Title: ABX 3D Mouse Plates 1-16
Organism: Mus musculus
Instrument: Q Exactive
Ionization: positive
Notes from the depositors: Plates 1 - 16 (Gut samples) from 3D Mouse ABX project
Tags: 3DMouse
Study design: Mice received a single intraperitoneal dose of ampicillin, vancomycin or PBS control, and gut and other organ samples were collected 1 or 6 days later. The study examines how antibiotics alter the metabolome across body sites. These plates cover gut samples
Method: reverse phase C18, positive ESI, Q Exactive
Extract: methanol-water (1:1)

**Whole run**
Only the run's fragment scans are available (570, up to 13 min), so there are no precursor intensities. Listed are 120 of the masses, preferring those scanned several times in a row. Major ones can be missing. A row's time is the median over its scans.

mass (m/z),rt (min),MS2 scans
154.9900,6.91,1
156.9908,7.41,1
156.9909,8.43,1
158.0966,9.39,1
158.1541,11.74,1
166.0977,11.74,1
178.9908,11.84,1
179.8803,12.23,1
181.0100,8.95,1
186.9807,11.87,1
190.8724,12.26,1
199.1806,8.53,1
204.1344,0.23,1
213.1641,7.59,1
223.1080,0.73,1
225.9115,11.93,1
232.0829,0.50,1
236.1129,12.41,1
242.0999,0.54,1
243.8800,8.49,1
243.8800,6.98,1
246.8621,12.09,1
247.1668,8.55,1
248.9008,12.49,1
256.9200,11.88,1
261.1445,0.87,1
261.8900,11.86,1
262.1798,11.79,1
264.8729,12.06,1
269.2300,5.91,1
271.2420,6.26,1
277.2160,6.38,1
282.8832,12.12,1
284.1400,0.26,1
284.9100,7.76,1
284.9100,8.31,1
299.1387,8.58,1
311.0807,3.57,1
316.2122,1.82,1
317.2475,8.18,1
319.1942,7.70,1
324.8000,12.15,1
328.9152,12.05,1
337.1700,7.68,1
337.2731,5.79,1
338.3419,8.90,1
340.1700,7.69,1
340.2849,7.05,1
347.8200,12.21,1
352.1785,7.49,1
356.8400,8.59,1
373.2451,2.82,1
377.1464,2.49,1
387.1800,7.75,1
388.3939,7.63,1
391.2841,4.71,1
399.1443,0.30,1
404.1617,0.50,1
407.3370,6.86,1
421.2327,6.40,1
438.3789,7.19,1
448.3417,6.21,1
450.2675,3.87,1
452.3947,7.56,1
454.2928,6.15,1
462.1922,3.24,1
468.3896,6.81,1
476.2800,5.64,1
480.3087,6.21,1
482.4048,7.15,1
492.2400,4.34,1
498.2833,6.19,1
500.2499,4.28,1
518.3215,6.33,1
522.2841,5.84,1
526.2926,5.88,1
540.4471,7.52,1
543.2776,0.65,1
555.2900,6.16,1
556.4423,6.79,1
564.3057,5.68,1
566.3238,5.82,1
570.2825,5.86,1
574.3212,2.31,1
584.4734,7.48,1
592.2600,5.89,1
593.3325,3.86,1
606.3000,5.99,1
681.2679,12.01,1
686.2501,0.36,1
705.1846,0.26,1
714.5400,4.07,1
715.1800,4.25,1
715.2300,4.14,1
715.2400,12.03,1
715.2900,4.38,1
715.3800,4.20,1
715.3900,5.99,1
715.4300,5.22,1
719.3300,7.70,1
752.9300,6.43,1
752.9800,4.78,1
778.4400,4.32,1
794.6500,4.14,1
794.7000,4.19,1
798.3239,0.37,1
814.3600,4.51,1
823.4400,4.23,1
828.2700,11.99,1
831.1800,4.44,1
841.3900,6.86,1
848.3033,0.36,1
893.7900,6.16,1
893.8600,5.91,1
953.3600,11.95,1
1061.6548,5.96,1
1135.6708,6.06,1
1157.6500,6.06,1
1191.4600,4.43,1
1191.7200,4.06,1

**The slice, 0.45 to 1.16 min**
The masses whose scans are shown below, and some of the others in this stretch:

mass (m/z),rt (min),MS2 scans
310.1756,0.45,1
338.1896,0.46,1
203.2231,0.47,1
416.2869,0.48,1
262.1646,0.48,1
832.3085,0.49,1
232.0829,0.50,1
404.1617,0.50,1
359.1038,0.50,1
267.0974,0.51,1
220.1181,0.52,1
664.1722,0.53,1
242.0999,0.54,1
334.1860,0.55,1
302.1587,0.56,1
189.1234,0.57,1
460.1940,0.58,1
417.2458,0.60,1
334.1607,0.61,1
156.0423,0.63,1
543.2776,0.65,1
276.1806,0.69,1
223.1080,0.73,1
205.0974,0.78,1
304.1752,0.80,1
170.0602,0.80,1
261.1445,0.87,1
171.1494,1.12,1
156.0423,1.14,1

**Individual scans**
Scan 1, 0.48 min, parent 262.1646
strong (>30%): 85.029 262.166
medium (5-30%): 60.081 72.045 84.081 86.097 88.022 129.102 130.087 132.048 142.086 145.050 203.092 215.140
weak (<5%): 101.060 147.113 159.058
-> CAR 5:0;O, C12H23NO5, [M+H]+; acylcarnitine by its class-specific fragments.
Peak assignments: 60.081 C3H10N+; 72.045 C3H6NO+; 84.081 C5H10N+; 85.029 C4H5O2+; 86.097 C5H12N+; 101.060 C5H9O2+; 130.087 C6H12NO2+; 142.086 C7H12NO2+; 145.050 C6H9O4+; 203.092 C9H15O5+ (loss of C3H9N); 262.166 C12H24NO5+ precursor

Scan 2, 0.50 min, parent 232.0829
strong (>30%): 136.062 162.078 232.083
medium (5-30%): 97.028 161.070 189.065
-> Ion formula C10H10N5O2+; adduct and structure open. Estimated probability 0.98. Class: Imidazopyrimidines.
Peak assignments: 97.028 C5H5O2+; 136.062 C5H6N5+ (loss of C5H4O2); 162.078 C7H8N5+ (loss of C3H2O2); 232.083 C10H10N5O2+ precursor

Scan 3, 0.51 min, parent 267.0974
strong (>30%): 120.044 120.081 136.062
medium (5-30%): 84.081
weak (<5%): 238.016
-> C12H14N2O5, seen as [M+H]+; assigned to Aminobenzoyl-glutamate, Nc1ccc(C(=O)NC(CCC(=O)O)C(=O)O)cc1. Estimated probability 0.96. Class: Carboxylic acids and derivatives.
Structure candidates for C12H14N2O5 [M+H]+, most likely first: Aminobenzoyl-glutamate, Nc1ccc(C(=O)NC(CCC(=O)O)C(=O)O)cc1: 0.96; none of these: 0.04
Peak assignments: 84.081 C5H10N+; 120.044 C7H6NO+ (piece *C(=O)c1ccc(N)cc1); 120.081 C8H10N+

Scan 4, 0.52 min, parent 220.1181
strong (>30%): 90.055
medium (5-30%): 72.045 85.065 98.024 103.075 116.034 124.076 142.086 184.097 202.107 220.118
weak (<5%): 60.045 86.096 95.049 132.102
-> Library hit: pantothenic acid; C9H17NO5; [M+H]+; CC(C)(CO)C(O)C(=O)NCCC(=O)O. Compound class: Organooxygen compounds.
Peak assignments: 72.045 C3H6NO+; 85.065 C5H9O+; 86.096 C5H12N+; 90.055 C3H8NO2+; 95.049 C6H7O+; 98.024 C4H4NO2+; 103.075 C5H11O2+ (piece *C(O)C(C)(C)CO); 116.034 C4H6NO3+ (piece *C(=O)NCCC(=O)O); 124.076 C7H10NO+; 142.086 C7H12NO2+ (loss of C2H6O3); 184.097 C9H14NO3+ (loss of 2 H2O); 202.107 C9H16NO4+ (loss of H2O); 220.118 C9H18NO5+ precursor

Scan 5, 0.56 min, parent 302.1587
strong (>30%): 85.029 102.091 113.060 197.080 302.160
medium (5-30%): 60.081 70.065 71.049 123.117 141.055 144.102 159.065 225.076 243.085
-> [M+H]+ of CAR 7:2;O2, C14H23NO6 (rule-based lipid annotation).
Peak assignments: 60.081 C3H10N+; 70.065 C4H8N+; 71.049 C4H7O+; 85.029 C4H5O2+; 102.091 C5H12NO+; 113.060 C6H9O2+; 123.117 C9H15+; 141.055 C7H9O3+; 144.102 C7H14NO2+; 159.065 C7H11O4+; 197.080 C10H13O4+; 225.076 C11H13O5+; 243.085 C11H15O6+ (loss of C3H9N); 302.160 C14H24NO6+ precursor

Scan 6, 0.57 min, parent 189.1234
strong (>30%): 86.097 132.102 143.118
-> Likely formula C8H16N2O3 ([M+H]+, ion C8H17N2O3+). Estimated probability 0.98. Class: Carboxylic acids and derivatives.
Structure candidates for C8H16N2O3 [M+H]+, most likely first: Gly-Ile, CCC(C)C(NC(=O)CN)C(=O)O: 0.16; Gly-Leu, CC(C)CC(NC(=O)CN)C(=O)O: 0.12; none of these: 0.72
Peak assignments: 86.097 C5H12N+; 132.102 C6H14NO2+ (loss of C2H3NO); 143.118 C7H15N2O+ (loss of CH2O2)

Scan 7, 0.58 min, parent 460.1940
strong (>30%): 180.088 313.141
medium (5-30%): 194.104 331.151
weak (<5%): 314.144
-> C20H25N7O6, seen as [M+H]+; assigned to 5-methyltetrahydrofolic acid, CN1c2c(nc(N)[nH]c2=O)NCC1CNc1ccc(C(=O)NC(CCC(=O)O)C(=O)O)cc1. Estimated probability 0.95. Class: Pteridines and derivatives.
Structure candidates for C20H25N7O6 [M+H]+, most likely first: 5-methyltetrahydrofolic acid, CN1c2c(nc(N)[nH]c2=O)NCC1CNc1ccc(C(=O)NC(CCC(=O)O)C(=O)O)cc1: 0.95; none of these: 0.05
Peak assignments: 180.088 C7H10N5O+ (piece *C1CNc2nc(N)[nH]c(=O)c2N1C); 194.104 C8H12N5O+ (piece *CC1CNc2nc(N)[nH]c(=O)c2N1C); 331.151 C15H19N6O3+

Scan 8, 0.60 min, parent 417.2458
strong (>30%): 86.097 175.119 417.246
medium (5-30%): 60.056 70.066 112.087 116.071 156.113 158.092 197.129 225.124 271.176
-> Likely formula C17H32N6O6 ([M+H]+, ion C17H33N6O6+). Estimated probability 0.99. Class: Polypeptides.
Peak assignments: 70.066 C4H8N+; 86.097 C5H12N+; 112.087 C5H10N3+; 116.071 C5H10NO2+; 156.113 C7H14N3O+; 158.092 C6H12N3O2+; 175.119 C6H15N4O2+; 197.129 C10H17N2O2+; 225.124 C11H17N2O3+; 271.176 C12H23N4O3+; 417.246 C17H33N6O6+ precursor

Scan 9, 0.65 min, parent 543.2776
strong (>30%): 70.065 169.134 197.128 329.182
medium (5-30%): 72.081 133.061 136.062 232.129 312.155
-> Likely formula C23H38N6O9 ([M+H]+, ion C23H39N6O9+). Estimated probability 1.00. Class: Polypeptides.
Structure candidates for C23H38N6O9 [M+H]+, most likely first: CC(C)C(N)C(=O)NC(CC(=O)O)C(=O)N1CCCC1C(=O)NC(C(=O)NC(CC(N)=O)C(=O)O)C(C)C (in silico): 0.20; none of these: 0.80
Peak assignments: 70.065 C4H8N+; 72.081 C4H10N+; 133.061 C4H9N2O3+; 136.062 C5H6N5+; 169.134 C9H17N2O+; 197.128 C10H17N2O2+; 232.129 C9H18N3O4+; 312.155 C14H22N3O5+

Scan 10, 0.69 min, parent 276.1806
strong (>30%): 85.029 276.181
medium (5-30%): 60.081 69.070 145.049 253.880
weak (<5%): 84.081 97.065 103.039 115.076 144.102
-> [M+H]+ of CAR 6:0;O, C13H25NO5 (rule-based lipid annotation).
Peak assignments: 60.081 C3H10N+; 69.070 C5H9+; 84.081 C5H10N+; 85.029 C4H5O2+; 97.065 C6H9O+; 103.039 C4H7O3+; 115.076 C6H11O2+; 144.102 C7H14NO2+; 145.049 C6H9O4+; 276.181 C13H26NO5+ precursor

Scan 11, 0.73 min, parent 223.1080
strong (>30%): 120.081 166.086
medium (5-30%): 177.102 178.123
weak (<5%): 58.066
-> C11H14N2O3, seen as [M+H]+. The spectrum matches Glycyl-L-phenylalanine, NCC(=O)NC(Cc1ccccc1)C(=O)O (MSI level 2). Compound class: Organic acids and derivatives / Carboxylic acids and derivatives.
Peak assignments: 58.066 C3H8N+; 120.081 C8H10N+ phenylalanine immonium; 166.086 C9H12NO2+ (piece *NC(Cc1ccccc1)C(=O)O); 177.102 C10H13N2O+ (loss of CH2O2)

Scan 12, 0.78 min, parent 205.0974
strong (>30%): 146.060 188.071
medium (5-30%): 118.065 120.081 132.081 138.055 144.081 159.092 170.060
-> C11H12N2O2, seen as [M+H]+. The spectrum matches Tryptophan, c1cccc2[nH]cc(CC(N)C(=O)O)c12 (MSI level 2). Could also be O=C(O)CNCc1c[nH]c2ccccc12. Belongs to Indoles and derivatives.
Peak assignments: 118.065 C8H8N+ (loss of C3H5NO2); 132.081 C9H10N+ (loss of C2H3NO2); 144.081 C10H10N+ (loss of CH3NO2); 146.060 C9H8NO+ (loss of C2H5NO); 159.092 C10H11N2+ (loss of CH2O2); 170.060 C11H8NO+ (loss of H2O + NH3); 188.071 C11H10NO2+ (loss of NH3)

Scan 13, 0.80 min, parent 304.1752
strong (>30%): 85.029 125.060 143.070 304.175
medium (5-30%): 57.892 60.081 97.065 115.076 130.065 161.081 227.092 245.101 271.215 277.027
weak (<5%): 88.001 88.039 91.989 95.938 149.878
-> [M+H]+ of CAR 7:1;O2, C14H25NO6 (rule-based lipid annotation).
Peak assignments: 60.081 C3H10N+; 85.029 C4H5O2+; 88.039 C3H6NO2+; 97.065 C6H9O+; 115.076 C6H11O2+; 125.060 C7H9O2+; 130.065 C9H8N+; 143.070 C7H11O3+; 161.081 C7H13O4+; 227.092 C11H15O5+; 245.101 C11H17O6+ (loss of C3H9N); 304.175 C14H26NO6+ precursor

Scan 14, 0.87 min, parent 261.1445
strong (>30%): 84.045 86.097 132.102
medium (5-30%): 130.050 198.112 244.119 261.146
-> [M+H]+, C11H20N2O5, CC(C)CC(N=C(O)CCC(N)C(=O)O)C(=O)O, gamma-Glutamylleucine [level 2] A positional isomer or stereoisomer could give the same spectrum. Compound class: Carboxylic acids and derivatives.
Peak assignments: 84.045 C4H6NO+; 86.097 C5H12N+; 130.050 C5H8NO3+; 132.102 C6H14NO2+; 198.112 C10H16NO3+ (loss of CH5NO2); 244.119 C11H18NO5+ (loss of NH3); 261.146 C11H21N2O5+ precursor

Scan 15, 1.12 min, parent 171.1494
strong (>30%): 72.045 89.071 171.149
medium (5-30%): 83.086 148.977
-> Likely formula C9H18N2O ([M+H]+, ion C9H19N2O+). Estimated probability 0.90.
Structure candidates for C9H18N2O [M+H]+, most likely first: 3-Cyclohexyl-1,1-dimethylurea, CN(C)C(=O)NC1CCCCC1: 0.28; none of these: 0.72
Peak assignments: 72.045 C3H6NO+ (loss of C6H13N); 83.086 C6H11+ (loss of C3H8N2O); 89.071 C3H9N2O+ (loss of C6H10); 171.149 C9H19N2O+ precursor

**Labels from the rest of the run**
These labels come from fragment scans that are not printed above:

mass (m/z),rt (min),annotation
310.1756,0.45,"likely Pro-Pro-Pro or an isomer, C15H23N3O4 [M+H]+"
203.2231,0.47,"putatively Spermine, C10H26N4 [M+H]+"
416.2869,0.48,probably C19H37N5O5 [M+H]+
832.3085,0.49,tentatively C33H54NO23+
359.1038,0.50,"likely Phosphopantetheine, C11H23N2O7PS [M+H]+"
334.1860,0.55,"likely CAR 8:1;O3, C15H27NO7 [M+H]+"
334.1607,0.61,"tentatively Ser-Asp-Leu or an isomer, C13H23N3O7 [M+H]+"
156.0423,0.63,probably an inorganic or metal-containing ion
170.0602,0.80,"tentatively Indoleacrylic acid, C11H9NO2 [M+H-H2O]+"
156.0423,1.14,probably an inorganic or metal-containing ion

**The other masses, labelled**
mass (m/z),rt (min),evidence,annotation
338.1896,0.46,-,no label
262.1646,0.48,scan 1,"CAR 5:0;O, C12H23NO5 [M+H]+"
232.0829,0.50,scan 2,C10H10N5O2+
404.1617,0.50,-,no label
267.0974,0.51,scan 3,"Aminobenzoyl-glutamate, C12H14N2O5 [M+H]+"
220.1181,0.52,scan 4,"putatively pantothenic acid, C9H17NO5 [M+H]+"
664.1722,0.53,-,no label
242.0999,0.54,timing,probably [M+Na]+ of the molecule that gives 220.1181 (putatively pantothenic acid)
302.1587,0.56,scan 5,"CAR 7:2;O2, C14H23NO6 [M+H]+"
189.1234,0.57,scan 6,probably C8H16N2O3 [M+H]+
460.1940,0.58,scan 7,"5-methyltetrahydrofolic acid, C20H25N7O6 [M+H]+"
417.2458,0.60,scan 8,probably C17H32N6O6 [M+H]+
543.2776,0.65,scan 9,probably C23H38N6O9 [M+H]+
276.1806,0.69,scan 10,"CAR 6:0;O, C13H25NO5 [M+H]+"
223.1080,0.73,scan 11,"putatively Glycyl-L-phenylalanine, C11H14N2O3 [M+H]+"
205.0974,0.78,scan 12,"putatively Tryptophan or an isomer, C11H12N2O2 [M+H]+"
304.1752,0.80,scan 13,"CAR 7:1;O2, C14H25NO6 [M+H]+"
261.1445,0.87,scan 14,"putatively gamma-Glutamylleucine or an isomer, C11H20N2O5 [M+H]+"
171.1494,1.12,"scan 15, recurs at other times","probably C9H18N2O [M+H]+ (perhaps background, or a peak's tail)"

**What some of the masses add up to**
- At 0.52 min, 2 masses probably come from one molecule, putatively pantothenic acid (C9H17NO5): 220.1181 [M+H]+ and 242.0999 [M+Na]+.